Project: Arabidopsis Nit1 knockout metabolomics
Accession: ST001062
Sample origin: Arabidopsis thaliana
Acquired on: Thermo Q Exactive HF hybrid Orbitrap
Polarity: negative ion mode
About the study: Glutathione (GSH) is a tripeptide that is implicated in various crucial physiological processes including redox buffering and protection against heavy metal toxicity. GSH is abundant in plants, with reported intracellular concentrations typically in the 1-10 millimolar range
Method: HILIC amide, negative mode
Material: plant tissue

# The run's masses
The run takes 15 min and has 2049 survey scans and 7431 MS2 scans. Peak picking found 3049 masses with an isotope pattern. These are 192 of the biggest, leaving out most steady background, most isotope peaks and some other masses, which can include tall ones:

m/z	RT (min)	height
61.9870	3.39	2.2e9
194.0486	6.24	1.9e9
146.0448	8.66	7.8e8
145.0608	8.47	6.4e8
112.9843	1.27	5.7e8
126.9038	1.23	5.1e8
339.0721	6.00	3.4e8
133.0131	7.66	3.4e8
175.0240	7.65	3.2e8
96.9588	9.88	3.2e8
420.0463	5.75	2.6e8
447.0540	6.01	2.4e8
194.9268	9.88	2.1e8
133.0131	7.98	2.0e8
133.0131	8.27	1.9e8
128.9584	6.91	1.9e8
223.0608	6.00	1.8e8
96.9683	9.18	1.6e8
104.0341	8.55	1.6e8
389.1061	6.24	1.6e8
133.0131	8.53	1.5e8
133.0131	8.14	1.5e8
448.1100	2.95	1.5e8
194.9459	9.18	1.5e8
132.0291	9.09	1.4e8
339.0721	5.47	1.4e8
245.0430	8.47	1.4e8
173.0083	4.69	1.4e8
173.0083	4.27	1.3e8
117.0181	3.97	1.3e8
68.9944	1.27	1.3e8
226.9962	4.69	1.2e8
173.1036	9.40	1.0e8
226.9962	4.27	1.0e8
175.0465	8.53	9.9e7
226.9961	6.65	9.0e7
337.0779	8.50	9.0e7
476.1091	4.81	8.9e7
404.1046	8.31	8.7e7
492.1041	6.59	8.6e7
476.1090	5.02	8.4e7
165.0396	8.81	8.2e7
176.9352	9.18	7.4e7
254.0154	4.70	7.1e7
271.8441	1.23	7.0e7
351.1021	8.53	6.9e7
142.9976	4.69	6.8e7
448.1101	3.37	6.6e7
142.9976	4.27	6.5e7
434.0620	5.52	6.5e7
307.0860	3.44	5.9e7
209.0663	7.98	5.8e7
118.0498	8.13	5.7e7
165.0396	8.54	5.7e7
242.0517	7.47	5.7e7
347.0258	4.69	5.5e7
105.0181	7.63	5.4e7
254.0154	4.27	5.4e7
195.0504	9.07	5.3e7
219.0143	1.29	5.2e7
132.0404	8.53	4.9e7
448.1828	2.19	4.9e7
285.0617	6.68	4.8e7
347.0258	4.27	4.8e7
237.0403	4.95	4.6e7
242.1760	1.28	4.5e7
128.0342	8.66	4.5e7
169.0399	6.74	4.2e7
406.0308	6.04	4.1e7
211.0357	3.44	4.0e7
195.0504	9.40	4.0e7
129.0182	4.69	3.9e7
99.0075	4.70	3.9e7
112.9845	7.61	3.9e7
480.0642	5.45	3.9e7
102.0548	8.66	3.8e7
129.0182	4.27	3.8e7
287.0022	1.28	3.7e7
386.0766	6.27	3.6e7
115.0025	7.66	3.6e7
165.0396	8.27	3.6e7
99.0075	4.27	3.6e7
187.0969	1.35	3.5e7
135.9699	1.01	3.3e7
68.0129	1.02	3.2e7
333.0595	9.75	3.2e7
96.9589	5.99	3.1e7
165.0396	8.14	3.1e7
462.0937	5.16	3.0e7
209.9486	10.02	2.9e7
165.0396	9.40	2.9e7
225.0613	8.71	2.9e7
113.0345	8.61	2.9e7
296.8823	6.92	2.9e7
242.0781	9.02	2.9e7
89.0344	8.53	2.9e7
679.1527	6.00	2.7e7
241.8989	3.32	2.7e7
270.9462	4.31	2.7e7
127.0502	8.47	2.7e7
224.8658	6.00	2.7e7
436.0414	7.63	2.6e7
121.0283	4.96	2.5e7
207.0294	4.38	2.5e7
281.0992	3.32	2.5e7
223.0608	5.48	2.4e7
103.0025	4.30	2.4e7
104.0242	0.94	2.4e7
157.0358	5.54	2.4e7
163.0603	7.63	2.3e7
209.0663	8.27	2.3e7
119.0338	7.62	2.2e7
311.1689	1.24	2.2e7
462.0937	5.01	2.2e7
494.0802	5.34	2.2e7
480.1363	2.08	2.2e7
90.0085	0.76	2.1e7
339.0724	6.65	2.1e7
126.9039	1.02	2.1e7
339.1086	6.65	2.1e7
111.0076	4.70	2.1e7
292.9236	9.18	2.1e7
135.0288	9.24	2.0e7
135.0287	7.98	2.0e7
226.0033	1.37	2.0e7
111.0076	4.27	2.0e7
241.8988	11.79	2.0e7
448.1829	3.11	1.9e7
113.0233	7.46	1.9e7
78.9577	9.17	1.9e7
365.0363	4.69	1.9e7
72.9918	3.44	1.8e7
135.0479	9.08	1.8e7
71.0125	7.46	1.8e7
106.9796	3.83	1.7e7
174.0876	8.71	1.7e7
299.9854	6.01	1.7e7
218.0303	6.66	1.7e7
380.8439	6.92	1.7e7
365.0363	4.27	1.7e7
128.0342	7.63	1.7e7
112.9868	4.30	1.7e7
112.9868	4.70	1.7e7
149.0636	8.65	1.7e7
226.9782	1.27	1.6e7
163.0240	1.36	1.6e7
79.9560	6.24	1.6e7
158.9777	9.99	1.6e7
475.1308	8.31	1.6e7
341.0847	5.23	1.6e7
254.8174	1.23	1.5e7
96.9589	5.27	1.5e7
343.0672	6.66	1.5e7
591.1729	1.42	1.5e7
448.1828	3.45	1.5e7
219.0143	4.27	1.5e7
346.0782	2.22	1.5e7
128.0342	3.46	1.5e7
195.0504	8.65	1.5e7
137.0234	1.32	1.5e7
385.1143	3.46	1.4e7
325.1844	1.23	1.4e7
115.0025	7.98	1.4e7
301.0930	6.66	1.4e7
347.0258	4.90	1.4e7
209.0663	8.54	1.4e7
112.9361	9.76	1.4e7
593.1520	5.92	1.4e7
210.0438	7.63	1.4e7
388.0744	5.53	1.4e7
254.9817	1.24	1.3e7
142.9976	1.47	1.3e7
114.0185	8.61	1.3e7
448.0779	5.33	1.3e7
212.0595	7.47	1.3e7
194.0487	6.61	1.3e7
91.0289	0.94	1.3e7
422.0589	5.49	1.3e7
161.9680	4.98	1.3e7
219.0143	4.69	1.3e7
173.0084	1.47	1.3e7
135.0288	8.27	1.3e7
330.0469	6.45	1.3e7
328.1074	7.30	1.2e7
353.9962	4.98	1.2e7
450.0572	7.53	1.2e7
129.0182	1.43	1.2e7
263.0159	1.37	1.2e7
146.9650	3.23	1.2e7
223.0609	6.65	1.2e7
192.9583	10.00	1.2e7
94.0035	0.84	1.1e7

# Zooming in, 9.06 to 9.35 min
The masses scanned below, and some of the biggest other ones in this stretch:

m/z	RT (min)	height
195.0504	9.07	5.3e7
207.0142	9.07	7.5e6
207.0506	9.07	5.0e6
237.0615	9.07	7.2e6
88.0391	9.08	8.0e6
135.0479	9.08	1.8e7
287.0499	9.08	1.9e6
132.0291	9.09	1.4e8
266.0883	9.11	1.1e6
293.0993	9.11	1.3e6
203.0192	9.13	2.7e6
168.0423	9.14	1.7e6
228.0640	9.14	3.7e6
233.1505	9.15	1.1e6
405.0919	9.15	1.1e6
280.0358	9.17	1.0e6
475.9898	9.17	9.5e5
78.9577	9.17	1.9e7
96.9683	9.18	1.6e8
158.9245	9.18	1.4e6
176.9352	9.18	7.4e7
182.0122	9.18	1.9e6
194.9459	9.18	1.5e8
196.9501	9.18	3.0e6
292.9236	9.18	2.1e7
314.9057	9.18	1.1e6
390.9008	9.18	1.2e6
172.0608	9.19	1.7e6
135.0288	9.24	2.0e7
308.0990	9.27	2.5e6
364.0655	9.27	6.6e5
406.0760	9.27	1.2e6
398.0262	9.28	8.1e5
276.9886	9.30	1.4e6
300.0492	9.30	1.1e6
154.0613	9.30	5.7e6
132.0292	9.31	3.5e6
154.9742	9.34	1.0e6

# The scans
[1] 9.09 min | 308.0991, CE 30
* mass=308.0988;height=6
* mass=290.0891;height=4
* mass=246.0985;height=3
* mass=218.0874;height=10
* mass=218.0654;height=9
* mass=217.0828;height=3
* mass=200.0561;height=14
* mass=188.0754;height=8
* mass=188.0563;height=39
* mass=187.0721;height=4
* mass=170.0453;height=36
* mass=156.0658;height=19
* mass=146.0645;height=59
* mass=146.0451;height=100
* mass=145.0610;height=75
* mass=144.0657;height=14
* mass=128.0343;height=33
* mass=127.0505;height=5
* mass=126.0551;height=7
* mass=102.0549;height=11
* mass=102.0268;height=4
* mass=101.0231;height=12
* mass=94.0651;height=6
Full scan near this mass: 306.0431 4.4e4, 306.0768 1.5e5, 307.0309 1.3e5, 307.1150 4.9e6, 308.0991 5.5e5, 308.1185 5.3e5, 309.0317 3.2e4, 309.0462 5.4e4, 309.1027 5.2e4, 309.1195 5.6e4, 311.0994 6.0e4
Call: Likely formula C11H19NO9 ([M-H]-, ion C11H18NO9-).
Peaks:
  94.0651: C6H8N-
  101.0231: C4H5O3-
  102.0549: C4H8NO2-
  126.0551: C6H8NO2- (loss of C5H10O7)
  128.0343: C5H6NO3- (loss of C6H12O6)
  144.0657: C6H10NO3- (loss of C5H8O6)
  146.0451: C5H8NO4- (loss of C6H10O5)
  156.0658: C7H10NO3- (loss of C4H8O6)
  170.0453: C7H8NO4- (loss of C4H10O5)
  200.0561: C8H10NO5- (loss of C3H8O4)
  218.0654: C8H12NO6- (loss of C3H6O3)
  308.0988: precursor
Ranked candidates for C11H19NO9 [M-H]-:
  O=C(O)CCC(NC1OC(CO)C(O)C(O)C1O)C(=O)O, p=0.22
  NC(CCC(=O)OC1OC(CO)C(O)C(O)C1O)C(=O)O, p=0.16
  O=C(O)CCC(NCC(=O)C(O)C(O)C(O)CO)C(=O)O, p=0.08
  not listed, p=0.54

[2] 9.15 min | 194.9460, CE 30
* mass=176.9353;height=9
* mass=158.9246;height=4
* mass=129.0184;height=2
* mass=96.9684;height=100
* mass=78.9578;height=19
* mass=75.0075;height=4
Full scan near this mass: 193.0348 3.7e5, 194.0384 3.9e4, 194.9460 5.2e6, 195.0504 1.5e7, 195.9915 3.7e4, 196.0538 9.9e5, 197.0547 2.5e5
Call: Likely inorganic or metal-containing ion. The spectrum may be mixed.

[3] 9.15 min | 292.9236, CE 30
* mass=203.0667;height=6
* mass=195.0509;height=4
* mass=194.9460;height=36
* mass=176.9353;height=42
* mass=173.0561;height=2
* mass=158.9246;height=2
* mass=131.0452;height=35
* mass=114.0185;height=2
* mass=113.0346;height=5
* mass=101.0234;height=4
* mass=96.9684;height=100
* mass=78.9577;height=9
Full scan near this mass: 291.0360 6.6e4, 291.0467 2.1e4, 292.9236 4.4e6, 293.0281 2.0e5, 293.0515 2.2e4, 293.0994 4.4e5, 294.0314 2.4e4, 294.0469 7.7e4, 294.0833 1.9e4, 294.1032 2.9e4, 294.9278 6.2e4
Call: Likely inorganic or metal-containing ion.

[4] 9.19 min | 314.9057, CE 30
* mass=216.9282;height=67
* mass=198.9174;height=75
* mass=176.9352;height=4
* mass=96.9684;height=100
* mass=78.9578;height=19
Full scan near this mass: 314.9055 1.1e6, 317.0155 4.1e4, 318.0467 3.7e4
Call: Likely inorganic or metal-containing ion.

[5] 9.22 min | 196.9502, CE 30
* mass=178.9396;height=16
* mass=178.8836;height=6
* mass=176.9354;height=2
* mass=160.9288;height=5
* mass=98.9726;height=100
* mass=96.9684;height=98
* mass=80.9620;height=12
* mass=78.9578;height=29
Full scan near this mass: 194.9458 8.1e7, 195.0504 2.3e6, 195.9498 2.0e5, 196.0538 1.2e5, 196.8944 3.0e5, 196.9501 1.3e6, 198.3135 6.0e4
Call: Likely inorganic or metal-containing ion.

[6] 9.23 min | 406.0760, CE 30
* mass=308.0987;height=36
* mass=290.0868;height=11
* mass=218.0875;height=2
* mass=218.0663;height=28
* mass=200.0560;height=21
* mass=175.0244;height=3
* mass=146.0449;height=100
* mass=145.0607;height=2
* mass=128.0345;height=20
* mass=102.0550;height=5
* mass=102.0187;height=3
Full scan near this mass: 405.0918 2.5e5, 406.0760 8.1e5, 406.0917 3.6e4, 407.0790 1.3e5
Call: Small ions: 128.0345 C5H6NO3-, 102.0550 C4H8NO2-. No confident formula. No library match.

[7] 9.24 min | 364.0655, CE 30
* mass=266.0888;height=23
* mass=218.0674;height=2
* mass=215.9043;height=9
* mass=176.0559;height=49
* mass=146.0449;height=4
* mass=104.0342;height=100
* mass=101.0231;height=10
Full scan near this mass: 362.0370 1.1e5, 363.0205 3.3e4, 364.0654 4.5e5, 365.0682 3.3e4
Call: Small ions: 104.0342 C3H6NO3-, 101.0231 C4H5O3-. No confident formula. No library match.

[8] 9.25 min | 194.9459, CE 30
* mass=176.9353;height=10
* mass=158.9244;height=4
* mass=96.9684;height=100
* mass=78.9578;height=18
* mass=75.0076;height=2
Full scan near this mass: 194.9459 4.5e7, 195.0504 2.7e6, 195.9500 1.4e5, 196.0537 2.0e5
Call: Likely inorganic or metal-containing ion.

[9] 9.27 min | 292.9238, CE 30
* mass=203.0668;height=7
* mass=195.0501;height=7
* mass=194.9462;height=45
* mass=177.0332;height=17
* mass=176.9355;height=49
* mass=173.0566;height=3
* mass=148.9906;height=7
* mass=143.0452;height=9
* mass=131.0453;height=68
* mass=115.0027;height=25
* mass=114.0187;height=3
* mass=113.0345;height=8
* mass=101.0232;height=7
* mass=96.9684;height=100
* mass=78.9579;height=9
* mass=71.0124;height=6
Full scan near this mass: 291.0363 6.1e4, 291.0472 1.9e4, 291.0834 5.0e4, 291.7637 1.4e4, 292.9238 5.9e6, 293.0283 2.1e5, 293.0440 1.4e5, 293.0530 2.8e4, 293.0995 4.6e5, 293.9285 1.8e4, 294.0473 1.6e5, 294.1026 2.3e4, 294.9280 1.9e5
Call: Likely inorganic or metal-containing ion. This scan alone may not settle the call.

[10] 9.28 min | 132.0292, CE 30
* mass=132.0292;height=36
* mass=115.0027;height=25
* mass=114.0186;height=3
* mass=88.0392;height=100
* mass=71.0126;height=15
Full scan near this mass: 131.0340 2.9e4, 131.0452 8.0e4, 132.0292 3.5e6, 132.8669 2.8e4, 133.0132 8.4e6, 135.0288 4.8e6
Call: [M-H]- of C4H7NO4; best candidate, uncertain: Aspartic acid, NC(CC(=O)O)C(=O)O.
Peaks:
  71.0126: C3H3O2- (loss of CH3NO2)
  88.0392: C3H6NO2- (loss of CO2)
  115.0027: C4H3O4- (loss of NH3)
  132.0292: precursor
Ranked candidates for C4H7NO4 [M-H]-:
  Aspartic acid, NC(CC(=O)O)C(=O)O, p=0.55
  not listed, p=0.45

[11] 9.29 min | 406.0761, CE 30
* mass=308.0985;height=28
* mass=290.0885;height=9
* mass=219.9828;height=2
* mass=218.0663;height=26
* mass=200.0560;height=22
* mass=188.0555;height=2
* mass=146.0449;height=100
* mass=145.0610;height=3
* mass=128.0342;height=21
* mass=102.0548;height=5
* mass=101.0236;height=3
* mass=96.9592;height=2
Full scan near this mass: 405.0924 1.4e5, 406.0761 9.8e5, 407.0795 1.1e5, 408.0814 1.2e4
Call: Losses from the precursor: H3PO4 to 308.0985. Small ions: 128.0342 C5H6NO3-, 102.0548 C4H8NO2-. No confident formula. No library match.

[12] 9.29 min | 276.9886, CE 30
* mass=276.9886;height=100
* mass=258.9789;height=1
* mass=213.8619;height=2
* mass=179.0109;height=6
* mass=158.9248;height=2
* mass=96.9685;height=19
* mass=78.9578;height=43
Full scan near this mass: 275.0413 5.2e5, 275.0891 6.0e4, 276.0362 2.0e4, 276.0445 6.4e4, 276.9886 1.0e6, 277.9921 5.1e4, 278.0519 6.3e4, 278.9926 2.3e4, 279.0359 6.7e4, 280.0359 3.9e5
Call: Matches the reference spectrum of 3-Methyl-1,2,3,4-tetrahydroxybutane-1,3-cyclic bisphosphate. Formula C5H12O9P2, ion [M-H]-, structure CC1(CO)OP(=O)(O)OP(=O)(O)OCC1O.
Peaks:
  78.9578: O3P- metaphosphate
  96.9685: H2O4P- dihydrogen phosphate
  158.9248: HO6P2- (loss of C5H10O3)
  179.0109: C5H8O5P- (loss of H3PO4)
  276.9886: precursor

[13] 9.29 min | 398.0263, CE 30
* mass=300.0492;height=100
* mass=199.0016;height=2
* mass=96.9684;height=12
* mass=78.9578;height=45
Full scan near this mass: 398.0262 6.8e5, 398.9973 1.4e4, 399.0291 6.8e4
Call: Likely formula C8H19NO13P2 ([M-H]-, ion C8H18NO13P2-).

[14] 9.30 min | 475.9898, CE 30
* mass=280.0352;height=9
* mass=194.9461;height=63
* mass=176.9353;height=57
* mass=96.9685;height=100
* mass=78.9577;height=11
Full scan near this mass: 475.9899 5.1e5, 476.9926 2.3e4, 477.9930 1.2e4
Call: Likely inorganic or metal-containing ion.

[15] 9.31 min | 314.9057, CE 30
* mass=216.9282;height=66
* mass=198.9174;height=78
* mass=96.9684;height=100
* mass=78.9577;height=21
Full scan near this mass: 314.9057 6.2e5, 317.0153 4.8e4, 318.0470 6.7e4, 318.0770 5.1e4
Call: Likely inorganic or metal-containing ion.

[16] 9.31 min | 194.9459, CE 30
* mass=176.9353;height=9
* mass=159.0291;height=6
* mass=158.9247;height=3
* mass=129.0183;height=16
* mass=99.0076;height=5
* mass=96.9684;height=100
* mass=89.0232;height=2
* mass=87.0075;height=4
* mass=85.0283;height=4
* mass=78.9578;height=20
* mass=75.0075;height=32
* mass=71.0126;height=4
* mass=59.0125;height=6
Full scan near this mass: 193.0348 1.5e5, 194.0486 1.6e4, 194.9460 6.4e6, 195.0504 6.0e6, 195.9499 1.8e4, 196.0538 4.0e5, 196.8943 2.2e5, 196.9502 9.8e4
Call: Probably not a sample metabolite as such: salt cluster ion, C2H5O6PK-.

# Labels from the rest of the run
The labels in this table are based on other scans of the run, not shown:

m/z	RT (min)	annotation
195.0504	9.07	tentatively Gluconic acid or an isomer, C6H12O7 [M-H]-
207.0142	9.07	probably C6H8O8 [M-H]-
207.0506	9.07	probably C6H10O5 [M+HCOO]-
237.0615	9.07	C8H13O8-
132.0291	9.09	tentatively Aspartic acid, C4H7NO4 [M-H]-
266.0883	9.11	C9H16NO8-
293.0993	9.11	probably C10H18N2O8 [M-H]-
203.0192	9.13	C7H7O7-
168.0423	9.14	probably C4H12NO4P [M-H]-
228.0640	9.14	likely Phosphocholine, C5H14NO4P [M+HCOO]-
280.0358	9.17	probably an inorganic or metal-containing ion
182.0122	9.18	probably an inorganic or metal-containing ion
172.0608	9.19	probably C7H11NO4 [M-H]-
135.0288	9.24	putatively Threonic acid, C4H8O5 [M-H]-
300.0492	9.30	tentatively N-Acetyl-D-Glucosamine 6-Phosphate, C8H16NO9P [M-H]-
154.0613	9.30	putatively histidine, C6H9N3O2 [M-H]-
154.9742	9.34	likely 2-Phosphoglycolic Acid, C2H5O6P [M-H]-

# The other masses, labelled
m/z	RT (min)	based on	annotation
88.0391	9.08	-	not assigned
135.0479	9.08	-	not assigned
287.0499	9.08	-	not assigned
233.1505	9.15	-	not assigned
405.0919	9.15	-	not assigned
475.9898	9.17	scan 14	probably an inorganic or metal-containing ion
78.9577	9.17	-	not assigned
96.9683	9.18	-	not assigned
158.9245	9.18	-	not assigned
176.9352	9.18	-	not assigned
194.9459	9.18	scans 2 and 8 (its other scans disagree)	probably an inorganic or metal-containing ion
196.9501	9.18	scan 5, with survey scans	probably an isotope peak of 194.9459
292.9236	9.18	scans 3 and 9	probably an inorganic or metal-containing ion
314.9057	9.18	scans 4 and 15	probably an inorganic or metal-containing ion
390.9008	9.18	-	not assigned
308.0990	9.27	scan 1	probably C11H19NO9 [M-H]-
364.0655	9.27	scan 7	not assigned
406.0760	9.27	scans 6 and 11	not assigned
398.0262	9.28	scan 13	probably C8H19NO13P2 [M-H]-
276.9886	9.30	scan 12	putatively 3-Methyl-1,2,3,4-tetrahydroxybutane-1,3-cyclic bisphosphate, C5H12O9P2 [M-H]-
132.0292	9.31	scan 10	tentatively Aspartic acid, C4H7NO4 [M-H]-